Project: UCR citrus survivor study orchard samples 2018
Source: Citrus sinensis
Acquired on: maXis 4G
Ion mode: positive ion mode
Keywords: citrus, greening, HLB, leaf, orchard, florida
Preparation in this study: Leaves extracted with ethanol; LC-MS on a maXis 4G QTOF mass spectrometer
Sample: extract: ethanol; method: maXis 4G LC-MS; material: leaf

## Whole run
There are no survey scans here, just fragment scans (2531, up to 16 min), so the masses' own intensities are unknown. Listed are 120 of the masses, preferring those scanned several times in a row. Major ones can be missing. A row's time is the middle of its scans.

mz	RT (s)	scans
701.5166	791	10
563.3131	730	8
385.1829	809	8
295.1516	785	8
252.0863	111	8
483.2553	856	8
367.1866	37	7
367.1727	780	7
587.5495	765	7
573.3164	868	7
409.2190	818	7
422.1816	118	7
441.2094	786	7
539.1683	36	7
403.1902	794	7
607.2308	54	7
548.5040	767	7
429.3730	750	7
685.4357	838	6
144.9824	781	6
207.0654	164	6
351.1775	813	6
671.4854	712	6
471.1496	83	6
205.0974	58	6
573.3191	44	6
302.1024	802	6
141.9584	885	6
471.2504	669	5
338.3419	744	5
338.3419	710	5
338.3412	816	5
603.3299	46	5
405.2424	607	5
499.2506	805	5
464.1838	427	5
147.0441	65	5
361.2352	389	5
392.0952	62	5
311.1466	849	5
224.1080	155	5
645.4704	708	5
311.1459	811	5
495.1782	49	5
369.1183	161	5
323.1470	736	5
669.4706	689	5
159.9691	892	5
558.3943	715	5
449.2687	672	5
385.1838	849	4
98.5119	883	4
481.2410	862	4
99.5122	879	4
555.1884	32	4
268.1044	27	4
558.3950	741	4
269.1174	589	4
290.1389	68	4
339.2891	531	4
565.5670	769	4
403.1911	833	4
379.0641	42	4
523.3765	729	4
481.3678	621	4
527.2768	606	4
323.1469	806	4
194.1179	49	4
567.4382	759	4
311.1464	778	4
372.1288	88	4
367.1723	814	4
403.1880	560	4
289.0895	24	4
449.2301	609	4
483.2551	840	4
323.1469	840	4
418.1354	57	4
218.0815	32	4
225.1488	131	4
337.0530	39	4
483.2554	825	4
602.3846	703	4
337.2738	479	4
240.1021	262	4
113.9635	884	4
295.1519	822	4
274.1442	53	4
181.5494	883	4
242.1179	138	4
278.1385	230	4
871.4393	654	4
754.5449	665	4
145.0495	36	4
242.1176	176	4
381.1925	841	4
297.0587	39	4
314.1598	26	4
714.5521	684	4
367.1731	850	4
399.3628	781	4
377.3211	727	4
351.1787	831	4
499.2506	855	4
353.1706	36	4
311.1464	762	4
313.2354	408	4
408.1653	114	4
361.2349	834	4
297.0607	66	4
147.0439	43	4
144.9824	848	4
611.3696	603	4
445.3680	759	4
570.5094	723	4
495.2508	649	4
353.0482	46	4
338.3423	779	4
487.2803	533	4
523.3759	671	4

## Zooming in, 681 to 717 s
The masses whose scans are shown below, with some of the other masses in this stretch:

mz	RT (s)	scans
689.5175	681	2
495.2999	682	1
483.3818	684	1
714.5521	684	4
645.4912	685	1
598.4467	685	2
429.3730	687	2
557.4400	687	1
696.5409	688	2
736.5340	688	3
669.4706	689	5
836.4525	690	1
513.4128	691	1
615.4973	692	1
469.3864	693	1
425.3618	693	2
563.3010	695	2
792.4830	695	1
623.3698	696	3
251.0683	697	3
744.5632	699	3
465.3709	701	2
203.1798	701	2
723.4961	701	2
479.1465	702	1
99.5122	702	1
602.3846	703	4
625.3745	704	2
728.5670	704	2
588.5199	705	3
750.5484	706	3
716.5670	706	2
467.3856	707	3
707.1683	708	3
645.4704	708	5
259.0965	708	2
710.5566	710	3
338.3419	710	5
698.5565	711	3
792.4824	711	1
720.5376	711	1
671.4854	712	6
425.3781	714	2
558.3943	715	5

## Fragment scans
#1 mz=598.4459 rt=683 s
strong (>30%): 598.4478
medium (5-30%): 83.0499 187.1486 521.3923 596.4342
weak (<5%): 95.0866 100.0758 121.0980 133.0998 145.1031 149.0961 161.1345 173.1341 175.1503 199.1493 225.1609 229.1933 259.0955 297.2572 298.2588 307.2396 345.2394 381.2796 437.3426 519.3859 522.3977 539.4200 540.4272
Best ion formula, uncertain: C37H60NO5+. This scan alone may not settle the call.

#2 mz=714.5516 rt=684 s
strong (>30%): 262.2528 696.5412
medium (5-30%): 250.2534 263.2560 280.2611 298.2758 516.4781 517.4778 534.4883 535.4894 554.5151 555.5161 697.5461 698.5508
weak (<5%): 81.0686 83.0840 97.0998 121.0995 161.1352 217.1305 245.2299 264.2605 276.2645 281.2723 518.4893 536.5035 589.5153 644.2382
Tentatively the lipid HexCer 34:2;O3 (C40H75NO9, [M+H]+). Confidence 0.51.
Fragment ions: m/z 697.5461 C40H75NO8+•; m/z 696.5412 C40H74NO8+ (loss of H2O); m/z 555.5161 C38H67O2+; m/z 554.5151 C34H68NO4+; m/z 536.5035 C34H66NO3+; m/z 535.4894 C38H63O+; m/z 534.4883 C34H64NO3+; m/z 517.4778 C38H61+; m/z 516.4781 C34H62NO2+; m/z 298.2758 C18H36NO2+; m/z 262.2528 C18H32N+; m/z 250.2534 C17H32N+

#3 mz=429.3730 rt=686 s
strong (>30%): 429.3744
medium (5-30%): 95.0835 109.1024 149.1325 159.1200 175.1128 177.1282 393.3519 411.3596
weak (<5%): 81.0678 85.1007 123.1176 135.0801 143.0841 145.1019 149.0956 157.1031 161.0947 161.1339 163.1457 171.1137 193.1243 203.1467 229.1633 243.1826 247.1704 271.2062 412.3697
[M+H]+ of C29H48O2; a weak lead is CCC(CCC(C)C1CCC2C3C(=O)C=C4CC(O)CCC4(C)C3CCC12C)C(C)C or something close to it. Confidence 0.50. Likely class: Steroids and steroid derivatives.
Fragment ions: m/z 429.3744 C29H49O2+ (precursor); m/z 412.3697 C29H48O+•; m/z 411.3596 C29H47O+ (loss of H2O); m/z 393.3519 C29H45+ (loss of 2 H2O); m/z 271.2062 C19H27O+; m/z 247.1704 C16H23O2+; m/z 177.1282 C12H17O+; m/z 175.1128 C12H15O+; m/z 149.1325 C11H17+; m/z 149.0956 C10H13O+; m/z 145.1019 C11H13+; m/z 135.0801 C9H11O+; m/z 123.1176 C9H15+; m/z 85.1007 C6H13+
Possible structures for C29H48O2 [M+H]+ (probability): CCC(CCC(C)C1CCC2C3C(=O)C=C4CC(O)CCC4(C)C3CCC12C)C(C)C, p=35%; CCC(CCC(C)C1CCC2C3C(C=O)=C4CC(O)CCC4(C)C3CCC12C)C(C)C, p=7%; Stigmastane-3,6-dione, CCC(CCC(C)C1CCC2C3CC(=O)C4CC(=O)CCC4(C)C3CCC12C)C(C)C, p=5%; none of these, p=53%

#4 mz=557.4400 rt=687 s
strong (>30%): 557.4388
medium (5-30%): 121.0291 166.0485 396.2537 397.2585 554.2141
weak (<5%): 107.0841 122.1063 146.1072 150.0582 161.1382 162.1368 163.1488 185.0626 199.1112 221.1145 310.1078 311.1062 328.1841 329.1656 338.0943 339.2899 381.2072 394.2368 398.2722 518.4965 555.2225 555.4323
Fragments with one fitting formula: 163.1488 C12H19+. Formula: undetermined. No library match.

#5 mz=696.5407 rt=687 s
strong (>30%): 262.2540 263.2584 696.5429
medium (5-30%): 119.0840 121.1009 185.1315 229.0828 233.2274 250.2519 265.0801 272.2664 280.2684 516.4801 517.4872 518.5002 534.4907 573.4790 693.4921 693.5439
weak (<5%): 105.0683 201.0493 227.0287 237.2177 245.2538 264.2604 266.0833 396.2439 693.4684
Appears at about the same time as scan 2, and the two masses fit one molecule, C40H75NO9, as [M+H]+ there and [M+H-H2O]+ here. That would make the ion C40H74NO8+.
Fragment ions: m/z 696.5429 C40H74NO8+ (precursor); m/z 534.4907 C34H64NO3+; m/z 517.4872 C34H63NO2+•; m/z 516.4801 C34H62NO2+; m/z 262.2540 C18H32N+; m/z 250.2519 C17H32N+; m/z 233.2274 C17H29+; m/z 185.1315 C14H17+; m/z 121.1009 C9H13+

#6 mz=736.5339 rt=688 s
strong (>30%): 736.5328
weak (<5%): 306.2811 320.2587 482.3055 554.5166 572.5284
Comes out with scan 2, and together they fit one molecule, C40H75NO9, as [M+H]+ there and [M+Na]+ here. That would make the ion C40H75NNaO9+.
Fragment ions: m/z 736.5328 C40H75NNaO9+ (precursor); m/z 572.5284 C34H70NO5+; m/z 554.5166 C34H68NO4+; m/z 482.3055 C24H45NNaO7+; m/z 320.2587 C20H34NO2+; m/z 306.2811 C20H36NO+

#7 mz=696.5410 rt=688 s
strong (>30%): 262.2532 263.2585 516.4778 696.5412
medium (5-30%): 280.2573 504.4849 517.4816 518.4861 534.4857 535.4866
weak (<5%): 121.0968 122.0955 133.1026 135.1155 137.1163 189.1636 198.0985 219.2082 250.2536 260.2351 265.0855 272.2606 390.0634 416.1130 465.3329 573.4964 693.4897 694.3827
Appears at about the same time as scan 2, and together they fit one molecule, C40H75NO9, as [M+H]+ there and [M+H-H2O]+ here. The ion is then C40H74NO8+.
Fragment ions: m/z 696.5412 C40H74NO8+ (precursor); m/z 534.4857 C34H64NO3+; m/z 516.4778 C34H62NO2+; m/z 262.2532 C18H32N+; m/z 250.2536 C17H32N+

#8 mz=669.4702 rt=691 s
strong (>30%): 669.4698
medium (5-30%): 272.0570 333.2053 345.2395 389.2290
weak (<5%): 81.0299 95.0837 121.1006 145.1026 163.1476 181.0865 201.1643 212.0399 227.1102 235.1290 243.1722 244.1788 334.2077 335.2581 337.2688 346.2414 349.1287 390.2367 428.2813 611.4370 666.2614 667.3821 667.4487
Fragments with one fitting formula: 163.1476 C12H19+, 121.1006 C9H13+. Tentative formulas, best first: C36H65N2O9+ 0.09. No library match.

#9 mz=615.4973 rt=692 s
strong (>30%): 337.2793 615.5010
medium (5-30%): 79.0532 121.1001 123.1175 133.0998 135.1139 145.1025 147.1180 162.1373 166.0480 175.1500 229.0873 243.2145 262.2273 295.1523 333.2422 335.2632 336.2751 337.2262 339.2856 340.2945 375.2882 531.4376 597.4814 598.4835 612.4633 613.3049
Ion formula C39H67O5+; adduct and structure open. This scan alone may not settle the call.

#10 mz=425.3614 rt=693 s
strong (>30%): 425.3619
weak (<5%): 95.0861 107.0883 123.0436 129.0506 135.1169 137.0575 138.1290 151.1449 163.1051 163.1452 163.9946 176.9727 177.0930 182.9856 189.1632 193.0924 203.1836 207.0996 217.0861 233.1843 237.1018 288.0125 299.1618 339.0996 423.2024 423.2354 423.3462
Best ion formula, uncertain: C26H49O4+. This scan alone may not settle the call.

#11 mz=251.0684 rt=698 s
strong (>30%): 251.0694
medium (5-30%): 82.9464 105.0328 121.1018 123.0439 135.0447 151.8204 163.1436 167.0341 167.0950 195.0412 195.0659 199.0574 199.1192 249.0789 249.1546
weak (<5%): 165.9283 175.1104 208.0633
Ion formula C14H12NaO3+; adduct and structure open. Another ion of the same compound would help confirm this.

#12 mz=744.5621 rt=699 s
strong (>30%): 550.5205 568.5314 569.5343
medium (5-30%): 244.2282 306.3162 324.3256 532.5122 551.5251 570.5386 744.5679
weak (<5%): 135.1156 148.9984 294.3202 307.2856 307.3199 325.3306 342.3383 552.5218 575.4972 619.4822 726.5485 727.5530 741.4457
C41H78NO10+; most likely C41H77NO10 as [M+H]+. No structure assigned. Confidence 0.89. Likely class: Sphingolipids.
Fragment ions: m/z 744.5679 C41H78NO10+ (precursor); m/z 726.5485 C41H76NO9+ (loss of H2O); m/z 568.5314 C35H70NO4+; m/z 550.5205 C35H68NO3+; m/z 532.5122 C35H66NO2+; m/z 324.3256 C21H42NO+; m/z 306.3162 C21H40N+; m/z 244.2282 C14H30NO2+

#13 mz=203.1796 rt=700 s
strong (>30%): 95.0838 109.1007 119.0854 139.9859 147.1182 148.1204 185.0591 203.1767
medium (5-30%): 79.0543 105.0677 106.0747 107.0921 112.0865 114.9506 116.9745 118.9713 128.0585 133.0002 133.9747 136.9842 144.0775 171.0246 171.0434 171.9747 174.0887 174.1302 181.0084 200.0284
Fragments with one fitting formula: 119.0854 C9H11+, 109.1007 C8H13+, 79.0543 C6H7+. Formula: undetermined. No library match.

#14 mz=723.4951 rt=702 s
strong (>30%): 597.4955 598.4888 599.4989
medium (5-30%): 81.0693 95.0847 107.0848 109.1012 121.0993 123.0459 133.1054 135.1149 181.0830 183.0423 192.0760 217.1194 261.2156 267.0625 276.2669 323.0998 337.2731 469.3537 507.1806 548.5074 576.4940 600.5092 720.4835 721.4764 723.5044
C41H72O8P+; most likely C41H71O8P as [M+H]+. No structure assigned.

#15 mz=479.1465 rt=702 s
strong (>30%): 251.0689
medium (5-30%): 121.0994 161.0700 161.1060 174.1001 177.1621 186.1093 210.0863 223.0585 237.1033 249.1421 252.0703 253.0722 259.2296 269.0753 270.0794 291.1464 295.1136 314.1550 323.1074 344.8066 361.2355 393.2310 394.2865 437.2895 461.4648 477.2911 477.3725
Best ion formula, uncertain: C28H24NaO6+. This scan alone may not settle the call. Confidence 0.90.
Fragment ions: m/z 323.1074 C23H15O2+; m/z 223.0585 C9H12NaO5+

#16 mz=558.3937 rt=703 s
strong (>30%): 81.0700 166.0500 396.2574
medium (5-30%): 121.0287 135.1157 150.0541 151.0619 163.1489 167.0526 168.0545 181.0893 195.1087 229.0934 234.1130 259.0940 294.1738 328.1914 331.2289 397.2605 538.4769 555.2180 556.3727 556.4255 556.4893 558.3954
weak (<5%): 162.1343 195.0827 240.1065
Fragments with one fitting formula: 163.1489 C12H19+, 81.0700 C6H9+. Formula: undetermined. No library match.

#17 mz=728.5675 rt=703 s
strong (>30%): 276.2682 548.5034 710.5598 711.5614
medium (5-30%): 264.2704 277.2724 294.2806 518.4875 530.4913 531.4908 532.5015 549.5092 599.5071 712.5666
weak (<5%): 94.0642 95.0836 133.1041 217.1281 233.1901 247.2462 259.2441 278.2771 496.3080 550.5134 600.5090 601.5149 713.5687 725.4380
Lipid HexCer 35:2;O3 (C41H77NO9, [M+H]+); chains and positions are not fixed. Confidence 0.96.
Fragment ions: m/z 711.5614 C41H77NO8+•; m/z 710.5598 C41H76NO8+ (loss of H2O); m/z 599.5071 C39H67O4+; m/z 548.5034 C35H66NO3+; m/z 531.4908 C39H63+; m/z 530.4913 C35H64NO2+; m/z 294.2806 C19H36NO+; m/z 276.2682 C19H34N+

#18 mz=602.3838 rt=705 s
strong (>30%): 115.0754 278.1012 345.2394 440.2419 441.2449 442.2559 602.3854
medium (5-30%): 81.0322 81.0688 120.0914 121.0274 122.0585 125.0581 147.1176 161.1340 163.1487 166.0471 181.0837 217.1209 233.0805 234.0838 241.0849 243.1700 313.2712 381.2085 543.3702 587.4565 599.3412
Fragments with one fitting formula: 163.1487 C12H19+, 147.1176 C11H15+. Formula: undetermined. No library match.

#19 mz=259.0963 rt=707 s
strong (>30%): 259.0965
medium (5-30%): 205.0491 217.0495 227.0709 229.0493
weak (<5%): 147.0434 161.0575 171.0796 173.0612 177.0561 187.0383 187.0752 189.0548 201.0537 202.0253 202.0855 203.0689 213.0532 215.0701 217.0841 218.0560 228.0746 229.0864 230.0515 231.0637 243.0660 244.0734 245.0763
Ion formula C15H15O4+; adduct and structure open. Confidence 1.00. Likely class: Coumarins and derivatives.
Fragment ions: m/z 259.0965 C15H15O4+ (precursor); m/z 244.0734 C14H12O4+•; m/z 243.0660 C14H11O4+ (loss of CH4); m/z 231.0637 C13H11O4+ (loss of C2H4); m/z 229.0864 C14H13O3+ (loss of CH2O); m/z 229.0493 C13H9O4+ (loss of C2H6); m/z 227.0709 C14H11O3+ (loss of CH4O); m/z 217.0495 C12H9O4+ (loss of C3H6); m/z 215.0701 C13H11O3+ (loss of C2H4O); m/z 213.0532 C13H9O3+ (loss of C2H6O); m/z 205.0491 C11H9O4+ (loss of C4H6); m/z 203.0689 C12H11O3+ (loss of C3H4O); m/z 202.0253 C11H6O4+•; m/z 201.0537 C12H9O3+ (loss of C3H6O); m/z 189.0548 C11H9O3+ (loss of C4H6O); m/z 187.0752 C12H11O2+ (loss of C3H4O2); m/z 187.0383 C11H7O3+ (loss of C4H8O); m/z 171.0796 C12H11O+ (loss of C3H4O3); m/z 147.0434 C9H7O2+

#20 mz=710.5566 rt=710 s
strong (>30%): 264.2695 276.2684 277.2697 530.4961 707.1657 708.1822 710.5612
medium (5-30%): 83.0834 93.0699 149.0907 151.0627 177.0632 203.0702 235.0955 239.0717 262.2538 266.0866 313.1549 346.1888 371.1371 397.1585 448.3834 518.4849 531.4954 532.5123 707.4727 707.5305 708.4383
[M+H]+ of HexCer 35:3;O2, C41H75NO8 (rule-based lipid annotation).
Fragment ions: m/z 710.5612 C41H76NO8+ (precursor); m/z 530.4961 C35H64NO2+; m/z 518.4849 C38H62+•; m/z 276.2684 C19H34N+; m/z 266.0866 C9H16NO8+; m/z 264.2695 C18H34N+; m/z 262.2538 C18H32N+; m/z 239.0717 C15H11O3+; m/z 235.0955 C13H15O4+; m/z 203.0702 C12H11O3+; m/z 151.0627 C8H9NO2+•; m/z 93.0699 C7H9+

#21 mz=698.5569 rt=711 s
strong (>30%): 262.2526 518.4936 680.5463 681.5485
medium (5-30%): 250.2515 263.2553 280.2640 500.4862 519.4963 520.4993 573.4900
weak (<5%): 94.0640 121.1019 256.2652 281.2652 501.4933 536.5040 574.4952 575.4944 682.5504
C40H76NO8+; most likely C40H75NO8 as [M+H]+. No structure assigned. Confidence 0.97. Likely class: Sphingolipids.
Fragment ions: m/z 680.5463 C40H74NO7+ (loss of H2O); m/z 573.4900 C37H65O4+; m/z 518.4936 C34H64NO2+; m/z 280.2640 C18H34NO+; m/z 262.2526 C18H32N+; m/z 250.2515 C17H32N+

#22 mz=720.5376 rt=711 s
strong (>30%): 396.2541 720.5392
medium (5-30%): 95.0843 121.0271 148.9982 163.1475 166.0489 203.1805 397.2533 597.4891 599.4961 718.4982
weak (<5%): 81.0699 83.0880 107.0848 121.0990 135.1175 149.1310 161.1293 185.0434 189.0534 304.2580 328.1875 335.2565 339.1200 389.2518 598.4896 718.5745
Elutes with scan 21, and the two masses fit one molecule, C40H75NO8, as [M+H]+ there and [M+Na]+ here. Tentatively the lipid HexCer 34:2;O2 (C40H75NO8, [M+Na]+). Another ion of the same compound would help confirm this. Confidence 0.54.
Fragment ions: m/z 720.5392 C40H75NNaO8+ (precursor); m/z 397.2533 C20H38NaO6+; m/z 396.2541 C25H34NO3+; m/z 203.1805 C15H23+; m/z 185.0434 C8H9O5+; m/z 166.0489 C8H8NO3+; m/z 163.1475 C12H19+; m/z 135.1175 C10H15+; m/z 107.0848 C8H11+; m/z 81.0699 C6H9+

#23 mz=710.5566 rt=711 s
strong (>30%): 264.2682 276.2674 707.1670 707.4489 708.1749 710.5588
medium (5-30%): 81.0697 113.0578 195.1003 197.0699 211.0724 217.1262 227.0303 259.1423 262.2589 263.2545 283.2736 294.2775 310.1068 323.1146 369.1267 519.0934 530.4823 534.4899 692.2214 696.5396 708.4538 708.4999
Level 3: HexCer 35:3;O2 | C41H75NO8 | [M+H]+.
Fragment ions: m/z 710.5588 C41H76NO8+ (precursor); m/z 696.5396 C40H74NO8+ (loss of CH2); m/z 534.4899 C34H64NO3+; m/z 530.4823 C39H62+•; m/z 294.2775 C19H36NO+; m/z 276.2674 C19H34N+; m/z 264.2682 C18H34N+; m/z 195.1003 C11H15O3+; m/z 81.0697 C6H9+

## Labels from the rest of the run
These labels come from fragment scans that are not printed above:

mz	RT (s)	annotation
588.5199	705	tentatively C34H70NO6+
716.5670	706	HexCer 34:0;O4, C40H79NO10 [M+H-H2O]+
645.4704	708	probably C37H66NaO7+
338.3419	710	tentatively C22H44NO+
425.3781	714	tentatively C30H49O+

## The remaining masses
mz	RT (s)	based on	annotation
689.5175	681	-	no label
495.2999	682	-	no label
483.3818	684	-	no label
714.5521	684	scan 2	tentatively HexCer 34:2;O3, C40H75NO9 [M+H]+
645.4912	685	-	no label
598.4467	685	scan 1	tentatively C37H60NO5+
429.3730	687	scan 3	tentatively CCC(CCC(C)C1CCC2C3C(=O)C=C4CC(O)CCC4(C)C3CCC12C)C(C)C or an isomer, C29H48O2 [M+H]+
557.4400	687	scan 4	no label
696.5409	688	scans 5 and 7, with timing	probably [M+H-H2O]+ of the molecule that gives 714.5521 (tentatively HexCer 34:2;O3)
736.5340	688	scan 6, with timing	probably [M+Na]+ of the molecule that gives 714.5521 (tentatively HexCer 34:2;O3)
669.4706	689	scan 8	no label
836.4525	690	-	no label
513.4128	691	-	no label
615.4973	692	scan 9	probably C39H67O5+
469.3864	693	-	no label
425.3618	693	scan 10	tentatively C26H49O4+
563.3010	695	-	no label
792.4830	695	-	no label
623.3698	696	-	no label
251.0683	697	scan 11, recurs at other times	probably C14H12NaO3+ (perhaps background, or a peak's tail)
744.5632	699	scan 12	probably C41H77NO10 [M+H]+
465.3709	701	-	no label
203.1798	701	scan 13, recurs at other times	no label (perhaps background, or a peak's tail)
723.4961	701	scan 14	probably C41H71O8P [M+H]+
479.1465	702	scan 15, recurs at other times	tentatively C28H24NaO6+ (perhaps background, or a peak's tail)
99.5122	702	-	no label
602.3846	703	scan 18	no label
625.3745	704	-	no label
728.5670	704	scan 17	HexCer 35:2;O3, C41H77NO9 [M+H]+
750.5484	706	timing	probably [M+Na]+ of the molecule that gives 728.5670 (HexCer 35:2;O3)
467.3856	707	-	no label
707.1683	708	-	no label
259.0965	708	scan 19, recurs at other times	C15H15O4+ (perhaps background, or a peak's tail)
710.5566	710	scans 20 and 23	HexCer 35:3;O2, C41H75NO8 [M+H]+
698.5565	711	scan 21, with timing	probably [M+H]+ of the molecule that gives 720.5376 (tentatively HexCer 34:2;O2)
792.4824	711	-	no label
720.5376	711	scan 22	tentatively HexCer 34:2;O2, C40H75NO8 [M+Na]+
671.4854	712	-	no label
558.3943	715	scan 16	no label

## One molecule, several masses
- At 684 s, 3 masses probably come from one molecule, tentatively HexCer 34:2;O3 (C40H75NO9): 714.5521 [M+H]+, 736.5340 [M+Na]+ and 696.5409 [M+H-H2O]+.
- At 704 s, 2 masses probably come from one molecule, HexCer 35:2;O3 (C41H77NO9): 728.5670 [M+H]+ and 750.5484 [M+Na]+.
- At 711 s, 2 masses probably come from one molecule, tentatively HexCer 34:2;O2 (C40H75NO8): 720.5376 [M+Na]+ and 698.5565 [M+H]+.